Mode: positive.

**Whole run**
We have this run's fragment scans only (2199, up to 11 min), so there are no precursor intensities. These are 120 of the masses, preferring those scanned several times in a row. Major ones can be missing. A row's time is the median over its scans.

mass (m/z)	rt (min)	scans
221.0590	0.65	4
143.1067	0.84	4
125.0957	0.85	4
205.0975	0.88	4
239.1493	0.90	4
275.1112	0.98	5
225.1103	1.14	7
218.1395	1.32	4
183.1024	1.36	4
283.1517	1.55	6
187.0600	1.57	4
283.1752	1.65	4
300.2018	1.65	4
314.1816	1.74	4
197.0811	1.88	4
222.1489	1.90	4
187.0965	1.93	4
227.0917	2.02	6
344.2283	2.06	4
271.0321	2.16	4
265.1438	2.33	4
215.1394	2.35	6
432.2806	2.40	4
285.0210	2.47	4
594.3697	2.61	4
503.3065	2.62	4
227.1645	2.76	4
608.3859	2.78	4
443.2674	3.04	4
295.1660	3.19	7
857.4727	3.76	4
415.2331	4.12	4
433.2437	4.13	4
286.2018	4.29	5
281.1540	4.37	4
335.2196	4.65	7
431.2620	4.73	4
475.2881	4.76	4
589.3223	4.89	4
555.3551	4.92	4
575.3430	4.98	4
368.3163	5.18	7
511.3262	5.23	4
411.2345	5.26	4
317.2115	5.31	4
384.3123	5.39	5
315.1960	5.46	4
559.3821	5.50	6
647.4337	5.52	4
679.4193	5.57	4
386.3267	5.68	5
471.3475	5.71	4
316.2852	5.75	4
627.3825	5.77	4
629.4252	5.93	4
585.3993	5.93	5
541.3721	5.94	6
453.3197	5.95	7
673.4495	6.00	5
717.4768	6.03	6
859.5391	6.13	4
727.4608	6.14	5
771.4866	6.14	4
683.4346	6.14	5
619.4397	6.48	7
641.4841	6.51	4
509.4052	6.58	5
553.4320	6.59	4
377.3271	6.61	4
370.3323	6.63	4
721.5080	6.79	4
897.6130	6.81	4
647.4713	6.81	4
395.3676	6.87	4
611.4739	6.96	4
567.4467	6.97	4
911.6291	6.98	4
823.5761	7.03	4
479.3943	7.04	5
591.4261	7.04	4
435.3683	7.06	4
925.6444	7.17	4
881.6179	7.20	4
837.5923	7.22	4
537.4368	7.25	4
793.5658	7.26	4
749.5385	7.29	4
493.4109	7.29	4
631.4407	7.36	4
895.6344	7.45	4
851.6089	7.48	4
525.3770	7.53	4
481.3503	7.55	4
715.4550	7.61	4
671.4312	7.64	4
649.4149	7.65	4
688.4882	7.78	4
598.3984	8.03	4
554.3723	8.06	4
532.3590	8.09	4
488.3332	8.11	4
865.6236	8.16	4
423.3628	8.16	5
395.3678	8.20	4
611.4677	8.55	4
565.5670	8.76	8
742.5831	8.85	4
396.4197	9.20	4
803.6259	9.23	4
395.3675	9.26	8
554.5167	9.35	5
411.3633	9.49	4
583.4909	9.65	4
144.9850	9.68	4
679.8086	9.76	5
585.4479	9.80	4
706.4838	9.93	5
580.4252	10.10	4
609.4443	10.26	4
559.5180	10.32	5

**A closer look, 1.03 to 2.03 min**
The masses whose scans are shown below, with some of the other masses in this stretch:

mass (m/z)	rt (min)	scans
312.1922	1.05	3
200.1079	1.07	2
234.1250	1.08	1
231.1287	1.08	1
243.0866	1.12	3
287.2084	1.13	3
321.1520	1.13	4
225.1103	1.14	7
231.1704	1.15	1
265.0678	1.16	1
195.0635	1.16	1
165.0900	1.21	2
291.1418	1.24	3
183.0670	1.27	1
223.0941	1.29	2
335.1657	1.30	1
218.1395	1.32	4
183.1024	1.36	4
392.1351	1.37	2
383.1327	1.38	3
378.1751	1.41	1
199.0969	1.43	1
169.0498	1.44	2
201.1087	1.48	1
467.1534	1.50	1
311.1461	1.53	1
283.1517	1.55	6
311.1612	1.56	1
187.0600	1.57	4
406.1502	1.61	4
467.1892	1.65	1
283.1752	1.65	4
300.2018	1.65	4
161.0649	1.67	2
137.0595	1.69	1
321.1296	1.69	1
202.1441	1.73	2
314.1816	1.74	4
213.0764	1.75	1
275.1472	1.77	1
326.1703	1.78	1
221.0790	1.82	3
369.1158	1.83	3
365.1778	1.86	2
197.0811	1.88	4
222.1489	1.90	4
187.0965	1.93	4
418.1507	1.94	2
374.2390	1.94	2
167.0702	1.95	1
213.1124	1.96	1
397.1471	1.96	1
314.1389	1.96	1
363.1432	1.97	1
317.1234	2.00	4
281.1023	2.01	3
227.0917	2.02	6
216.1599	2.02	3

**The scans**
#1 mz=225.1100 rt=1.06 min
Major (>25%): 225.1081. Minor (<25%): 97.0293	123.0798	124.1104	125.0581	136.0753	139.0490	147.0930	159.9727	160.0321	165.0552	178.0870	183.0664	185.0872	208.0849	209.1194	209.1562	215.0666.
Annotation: Tentative composition C10H18NaO4+. A better scan would help confirm this.

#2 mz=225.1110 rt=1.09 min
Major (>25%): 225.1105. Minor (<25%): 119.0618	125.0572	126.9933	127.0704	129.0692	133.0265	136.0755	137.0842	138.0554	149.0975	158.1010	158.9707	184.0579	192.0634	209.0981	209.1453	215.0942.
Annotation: Tentative composition C12H17O4+. A better scan would help confirm this.

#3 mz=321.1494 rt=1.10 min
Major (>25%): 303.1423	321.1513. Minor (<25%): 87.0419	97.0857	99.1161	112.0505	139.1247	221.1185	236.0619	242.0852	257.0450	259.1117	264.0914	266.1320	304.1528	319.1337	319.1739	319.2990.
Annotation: By mass alone: 112.0505 C4H6N3O+, 99.1161 C7H15+. No confident formula. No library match.

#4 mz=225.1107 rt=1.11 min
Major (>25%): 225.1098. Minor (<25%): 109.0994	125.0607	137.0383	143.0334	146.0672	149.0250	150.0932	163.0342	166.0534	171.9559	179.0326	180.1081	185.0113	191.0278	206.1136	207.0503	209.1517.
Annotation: Tentative composition C10H18NaO4+. A better scan would help confirm this.

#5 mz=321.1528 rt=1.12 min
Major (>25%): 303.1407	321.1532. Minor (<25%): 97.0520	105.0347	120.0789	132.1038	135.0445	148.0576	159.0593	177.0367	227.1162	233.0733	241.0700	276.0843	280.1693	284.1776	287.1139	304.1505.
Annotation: Losses from the precursor: H2O to 303.1407. No confident formula. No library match.

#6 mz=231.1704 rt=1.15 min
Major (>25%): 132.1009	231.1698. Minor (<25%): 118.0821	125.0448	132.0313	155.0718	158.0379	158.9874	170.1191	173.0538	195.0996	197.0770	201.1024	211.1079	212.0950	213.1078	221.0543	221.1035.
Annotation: Tentative composition C11H23N2O3+.

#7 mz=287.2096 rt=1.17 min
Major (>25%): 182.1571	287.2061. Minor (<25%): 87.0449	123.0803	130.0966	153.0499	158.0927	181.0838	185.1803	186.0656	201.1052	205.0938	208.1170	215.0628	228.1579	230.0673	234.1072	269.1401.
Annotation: By mass alone: 123.0803 C8H11O+. No confident formula. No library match.

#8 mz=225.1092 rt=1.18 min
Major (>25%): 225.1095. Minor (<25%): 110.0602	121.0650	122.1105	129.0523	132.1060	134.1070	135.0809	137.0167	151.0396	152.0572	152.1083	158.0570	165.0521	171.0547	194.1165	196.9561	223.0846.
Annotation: Tentative composition C10H18NaO4+. A better scan would help confirm this.

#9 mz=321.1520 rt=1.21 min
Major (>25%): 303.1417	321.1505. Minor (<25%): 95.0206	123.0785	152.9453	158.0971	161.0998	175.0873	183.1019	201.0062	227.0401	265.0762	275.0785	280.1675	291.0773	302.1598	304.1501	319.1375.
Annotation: Losses from the precursor: H2O to 303.1417. No confident formula. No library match.

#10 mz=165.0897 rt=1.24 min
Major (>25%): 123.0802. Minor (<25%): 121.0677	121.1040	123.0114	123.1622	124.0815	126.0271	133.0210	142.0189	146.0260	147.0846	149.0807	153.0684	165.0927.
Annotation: By mass alone: 123.0802 C8H11O+. No confident formula. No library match.

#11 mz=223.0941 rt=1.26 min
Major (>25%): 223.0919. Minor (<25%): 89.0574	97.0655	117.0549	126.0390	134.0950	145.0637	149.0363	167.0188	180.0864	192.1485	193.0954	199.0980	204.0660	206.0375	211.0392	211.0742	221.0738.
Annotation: By mass alone: 117.0549 C5H9O3+. No confident formula. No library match.

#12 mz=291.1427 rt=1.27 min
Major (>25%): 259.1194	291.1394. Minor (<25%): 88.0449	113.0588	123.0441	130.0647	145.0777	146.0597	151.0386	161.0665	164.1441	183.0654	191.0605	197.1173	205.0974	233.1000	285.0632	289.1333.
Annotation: By mass alone: 123.0441 C7H7O2+. No confident formula. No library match.

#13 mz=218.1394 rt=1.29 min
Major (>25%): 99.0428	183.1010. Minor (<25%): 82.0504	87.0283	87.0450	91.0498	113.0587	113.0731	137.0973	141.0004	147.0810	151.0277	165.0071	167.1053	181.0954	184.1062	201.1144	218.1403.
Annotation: Tentative composition C10H20NO4+. Estimated probability 0.76.
Fragment ions: 113.0587: C6H9O2+; 147.0810: C10H11O+; 183.1010: C10H15O3+ loss of H2O + NH3; 218.1403: C10H20NO4+ precursor

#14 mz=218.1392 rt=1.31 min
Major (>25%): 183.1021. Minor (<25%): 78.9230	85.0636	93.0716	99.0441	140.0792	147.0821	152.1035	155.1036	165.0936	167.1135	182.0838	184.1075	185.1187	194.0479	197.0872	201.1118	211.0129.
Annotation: C10H20NO4+; most likely C10H16O4 as [M+NH4]+. No structure assigned. A better scan would help confirm this. Estimated probability 0.89.
Fragment ions: 99.0441: C5H7O2+; 183.1021: C10H15O3+ loss of H2O + NH3; 201.1118: C10H17O4+ loss of NH3
Structure candidates for C10H16O4 [M+NH4]+, most likely first: 6,9-dioxo-decanoic acid, CC(=O)CCC(=O)CCCCC(=O)O 26%; 2-[1-(carboxymethyl)cyclohexyl]acetic acid, O=C(O)CC1(CC(=O)O)CCCCC1 4%; not listed 70%

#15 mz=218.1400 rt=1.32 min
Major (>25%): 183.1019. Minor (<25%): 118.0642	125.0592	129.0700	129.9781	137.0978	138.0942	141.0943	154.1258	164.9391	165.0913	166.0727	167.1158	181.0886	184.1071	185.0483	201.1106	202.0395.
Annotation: Losses from the precursor: H2O + NH3 to 183.1019. No confident formula. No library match.

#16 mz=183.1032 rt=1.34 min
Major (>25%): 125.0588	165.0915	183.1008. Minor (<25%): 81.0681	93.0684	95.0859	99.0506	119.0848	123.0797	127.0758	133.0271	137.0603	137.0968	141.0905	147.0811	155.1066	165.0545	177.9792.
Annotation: Comes out with scan 14, and together they fit one molecule, C10H16O4, as [M+NH4]+ there and [M+H-H2O]+ here. That would make the ion C10H15O3+.
Fragment ions: 95.0859: C7H11+ loss of C3H4O3; 119.0848: C9H11+ loss of CH2O2 + H2O; 123.0797: C8H11O+ loss of C2H4O2; 125.0588: C7H9O2+ loss of C3H6O; 127.0758: C7H11O2+ loss of C3H4O; 137.0603: C8H9O2+ loss of C2H6O; 137.0968: C9H13O+ loss of CH2O2; 141.0905: C8H13O2+ loss of C2H2O; 147.0811: C10H11O+ loss of 2 H2O; 155.1066: C9H15O2+ loss of CO; 165.0915: C10H13O2+ loss of H2O; 183.1008: C10H15O3+ precursor

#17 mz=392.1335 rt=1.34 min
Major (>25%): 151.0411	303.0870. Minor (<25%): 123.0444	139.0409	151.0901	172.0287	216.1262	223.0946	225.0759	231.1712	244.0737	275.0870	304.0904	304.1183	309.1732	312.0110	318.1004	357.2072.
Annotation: Tentative composition C19H22NO8+. Estimated probability 0.59.
Fragment ions: 123.0444: C7H7O2+; 225.0759: C11H13O5+; 303.0870: C16H15O6+ loss of C3H7NO2; 304.1183: C16H18NO5+ loss of C3H4O3

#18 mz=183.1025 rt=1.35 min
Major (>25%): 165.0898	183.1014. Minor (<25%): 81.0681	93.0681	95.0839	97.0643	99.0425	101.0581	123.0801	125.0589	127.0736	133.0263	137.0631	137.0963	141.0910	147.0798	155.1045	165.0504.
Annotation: Comes out with scan 14, and together they fit one molecule, C10H16O4, as [M+NH4]+ there and [M+H-H2O]+ here. That would make the ion C10H15O3+.
Fragment ions: 97.0643: C6H9O+ loss of C4H6O2; 123.0801: C8H11O+ loss of C2H4O2; 125.0589: C7H9O2+ loss of C3H6O; 137.0963: C9H13O+ loss of CH2O2; 141.0910: C8H13O2+ loss of C2H2O; 147.0798: C10H11O+ loss of 2 H2O; 165.0898: C10H13O2+ loss of H2O; 183.1014: C10H15O3+ precursor

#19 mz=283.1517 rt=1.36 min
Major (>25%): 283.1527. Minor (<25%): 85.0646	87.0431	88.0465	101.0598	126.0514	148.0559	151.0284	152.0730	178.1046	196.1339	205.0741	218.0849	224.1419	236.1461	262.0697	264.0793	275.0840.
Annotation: Tentative composition C13H24NaO5+. This spectrum alone may not be enough to confirm it.

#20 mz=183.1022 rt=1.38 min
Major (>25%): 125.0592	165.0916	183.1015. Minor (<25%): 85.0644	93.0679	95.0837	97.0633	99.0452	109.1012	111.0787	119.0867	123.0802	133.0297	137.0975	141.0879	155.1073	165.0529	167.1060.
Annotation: Appears at about the same time as scan 14, and the two masses fit one molecule, C10H16O4, as [M+NH4]+ there and [M+H-H2O]+ here. So this ion is probably C10H15O3+.
Fragment ions: 85.0644: C5H9O+ loss of C5H6O2; 109.1012: C8H13+ loss of C2H2O3; 123.0802: C8H11O+ loss of C2H4O2; 125.0592: C7H9O2+ loss of C3H6O; 155.1073: C9H15O2+ loss of CO; 165.0916: C10H13O2+ loss of H2O; 183.1015: C10H15O3+ precursor

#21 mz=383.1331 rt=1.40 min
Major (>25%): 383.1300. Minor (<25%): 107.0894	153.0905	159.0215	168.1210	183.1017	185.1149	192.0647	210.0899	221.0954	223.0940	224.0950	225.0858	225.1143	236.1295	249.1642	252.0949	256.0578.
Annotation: Tentative composition C16H24NaO9+. A better scan would help confirm this.

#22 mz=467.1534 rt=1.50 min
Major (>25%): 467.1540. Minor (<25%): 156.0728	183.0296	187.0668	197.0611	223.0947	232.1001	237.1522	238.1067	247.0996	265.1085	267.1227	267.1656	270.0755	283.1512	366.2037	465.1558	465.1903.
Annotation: No confident formula. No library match.

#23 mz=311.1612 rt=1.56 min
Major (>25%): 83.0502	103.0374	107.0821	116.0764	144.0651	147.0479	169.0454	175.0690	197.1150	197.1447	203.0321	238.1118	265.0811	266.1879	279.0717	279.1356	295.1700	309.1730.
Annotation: Losses from the precursor: CH4O to 279.1356. By mass alone: 144.0651 C6H10NO3+. No confident formula. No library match.

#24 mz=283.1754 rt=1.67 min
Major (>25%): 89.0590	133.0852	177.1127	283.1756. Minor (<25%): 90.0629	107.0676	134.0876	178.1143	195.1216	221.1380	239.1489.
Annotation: [M+H]+ of Hexaethylene glycol (C12H26O7); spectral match. OCCOCCOCCOCCOCCOCCO.
Fragment ions: 89.0590: C4H9O2+ (piece *CCOCCO); 133.0852: C6H13O3+ (piece *CCOCCOCCO); 177.1127: C8H17O4+ (piece *CCOCCOCCOCCO); 195.1216: C8H19O5+ (piece *OCCOCCOCCOCCO); 239.1489: C10H23O6+ loss of C2H4O; 283.1756: C12H27O7+ precursor

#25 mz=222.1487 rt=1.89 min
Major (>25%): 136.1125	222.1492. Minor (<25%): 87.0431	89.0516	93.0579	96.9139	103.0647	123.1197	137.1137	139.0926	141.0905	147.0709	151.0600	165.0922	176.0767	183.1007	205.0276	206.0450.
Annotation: Composition C13H20NO2+; not identified further. Estimated probability 0.98.
Fragment ions: 87.0431: C4H7O2+; 136.1125: C9H14N+ loss of C4H6O2; 141.0905: C8H13O2+ loss of C5H7N; 222.1492: C13H20NO2+ precursor

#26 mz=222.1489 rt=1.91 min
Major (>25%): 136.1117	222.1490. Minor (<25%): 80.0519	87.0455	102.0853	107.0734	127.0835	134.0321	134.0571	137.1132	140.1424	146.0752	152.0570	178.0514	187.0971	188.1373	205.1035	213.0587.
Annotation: Composition C13H20NO2+; not identified further. Estimated probability 0.98.
Fragment ions: 136.1117: C9H14N+ loss of C4H6O2; 222.1490: C13H20NO2+ precursor

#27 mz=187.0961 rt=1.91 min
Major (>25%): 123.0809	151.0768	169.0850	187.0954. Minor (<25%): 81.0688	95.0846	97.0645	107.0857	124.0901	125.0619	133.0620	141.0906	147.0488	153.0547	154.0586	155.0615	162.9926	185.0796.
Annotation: C9H15O4+; most likely C9H14O4 as [M+H]+. No structure assigned. Estimated probability 0.92.
Fragment ions: 81.0688: C6H9+; 95.0846: C7H11+ loss of C2H4O4; 97.0645: C6H9O+ loss of C3H6O3; 107.0857: C8H11+ loss of CH4O4; 123.0809: C8H11O+ loss of CH2O2 + H2O; 141.0906: C8H13O2+ loss of CH2O2; 153.0547: C8H9O3+; 169.0850: C9H13O3+ loss of H2O; 187.0954: C9H15O4+ precursor
Structure candidates for C9H14O4 [M+H]+, most likely first: 3-(7-oxooxepan-2-yl)propanoic acid, O=C(O)CCC1CCCCC(=O)O1 6%; not listed 94%

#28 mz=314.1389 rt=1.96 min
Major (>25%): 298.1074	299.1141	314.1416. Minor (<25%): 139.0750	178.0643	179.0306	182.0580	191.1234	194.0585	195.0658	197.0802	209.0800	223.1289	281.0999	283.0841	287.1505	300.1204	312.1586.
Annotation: Formula candidates: C18H20NO4+, score 0.80. Under C18H20NO4+: assigned product ions: 298.1074 C17H16NO4+, 209.0800 C11H13O4+, 197.0802 C10H13O4+, 195.0658 C10H11O4+, 178.0643 C13H8N+, 139.0750 C8H11O2+. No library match.

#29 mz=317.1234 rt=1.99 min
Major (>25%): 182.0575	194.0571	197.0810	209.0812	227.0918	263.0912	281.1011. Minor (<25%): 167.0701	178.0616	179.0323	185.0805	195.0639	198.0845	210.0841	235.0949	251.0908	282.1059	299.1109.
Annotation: Composition C14H21O8+; not identified further. Estimated probability 1.00.
Fragment ions: 167.0701: C9H11O3+; 178.0616: C10H10O3+•; 182.0575: C9H10O4+•; 185.0805: C9H13O4+; 194.0571: C10H10O4+•; 195.0639: C10H11O4+; 197.0810: C10H13O4+; 209.0812: C11H13O4+; 227.0918: C11H15O5+ loss of C3H6O3; 251.0908: C13H15O5+; 263.0912: C14H15O5+ loss of 3 H2O; 281.1011: C14H17O6+ loss of 2 H2O; 299.1109: C14H19O7+ loss of H2O

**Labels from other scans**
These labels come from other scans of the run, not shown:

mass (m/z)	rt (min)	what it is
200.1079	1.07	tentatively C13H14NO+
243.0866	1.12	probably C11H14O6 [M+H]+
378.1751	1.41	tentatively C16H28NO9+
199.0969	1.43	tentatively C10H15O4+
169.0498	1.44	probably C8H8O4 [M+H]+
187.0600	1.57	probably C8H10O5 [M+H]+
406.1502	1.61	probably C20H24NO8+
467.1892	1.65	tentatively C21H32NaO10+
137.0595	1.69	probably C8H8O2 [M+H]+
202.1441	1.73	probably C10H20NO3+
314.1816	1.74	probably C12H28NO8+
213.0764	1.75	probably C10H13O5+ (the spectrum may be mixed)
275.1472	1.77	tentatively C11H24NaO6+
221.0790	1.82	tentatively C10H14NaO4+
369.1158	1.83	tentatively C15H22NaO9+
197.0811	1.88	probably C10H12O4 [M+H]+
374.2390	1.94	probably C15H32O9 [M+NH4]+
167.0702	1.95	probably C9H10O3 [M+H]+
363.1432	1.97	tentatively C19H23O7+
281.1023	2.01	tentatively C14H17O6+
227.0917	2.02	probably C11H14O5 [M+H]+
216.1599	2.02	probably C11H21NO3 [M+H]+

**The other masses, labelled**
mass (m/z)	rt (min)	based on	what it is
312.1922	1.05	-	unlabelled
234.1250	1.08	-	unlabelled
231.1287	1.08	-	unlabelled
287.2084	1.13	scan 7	unlabelled
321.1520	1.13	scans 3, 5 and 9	unlabelled
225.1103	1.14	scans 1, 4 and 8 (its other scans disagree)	tentatively C10H18NaO4+
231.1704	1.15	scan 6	tentatively C11H23N2O3+
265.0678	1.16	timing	probably [M+Na]+ of the molecule that gives 243.0866 (C11H14O6)
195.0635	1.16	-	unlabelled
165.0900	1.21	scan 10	unlabelled
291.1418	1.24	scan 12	unlabelled
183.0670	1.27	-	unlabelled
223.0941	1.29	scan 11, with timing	probably [M+Na]+ of the molecule that gives 218.1395 (C10H16O4)
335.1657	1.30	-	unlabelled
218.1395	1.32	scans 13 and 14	probably C10H16O4 [M+NH4]+
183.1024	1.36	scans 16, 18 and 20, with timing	probably [M+H-H2O]+ of the molecule that gives 218.1395 (C10H16O4)
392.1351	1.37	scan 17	tentatively C19H22NO8+
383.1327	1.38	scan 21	tentatively C16H24NaO9+
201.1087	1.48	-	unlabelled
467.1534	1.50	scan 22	unlabelled
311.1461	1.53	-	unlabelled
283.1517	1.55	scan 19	tentatively C13H24NaO5+
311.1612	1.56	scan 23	unlabelled
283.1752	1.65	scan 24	putatively Hexaethylene glycol, C12H26O7 [M+H]+, usually a lab contaminant
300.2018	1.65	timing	probably [M+NH4]+ of the molecule that gives 283.1752 (putatively Hexaethylene glycol), usually a lab contaminant
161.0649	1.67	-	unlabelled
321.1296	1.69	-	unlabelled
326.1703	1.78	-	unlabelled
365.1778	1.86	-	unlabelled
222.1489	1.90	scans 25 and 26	C13H20NO2+
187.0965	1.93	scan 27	probably C9H14O4 [M+H]+
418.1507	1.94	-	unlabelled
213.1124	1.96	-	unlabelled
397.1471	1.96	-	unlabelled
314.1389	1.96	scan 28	unlabelled
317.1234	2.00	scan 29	C14H21O8+

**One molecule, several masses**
- At 1.12 min, 2 masses probably come from one molecule, C11H14O6: 243.0866 [M+H]+ and 265.0678 [M+Na]+.
- At 1.32 min, 3 masses probably come from one molecule, C10H16O4: 218.1395 [M+NH4]+, 223.0941 [M+Na]+ and 183.1024 [M+H-H2O]+.
- At 1.65 min, 2 masses probably come from one molecule, putatively Hexaethylene glycol (C12H26O7), usually a lab contaminant: 283.1752 [M+H]+ and 300.2018 [M+NH4]+.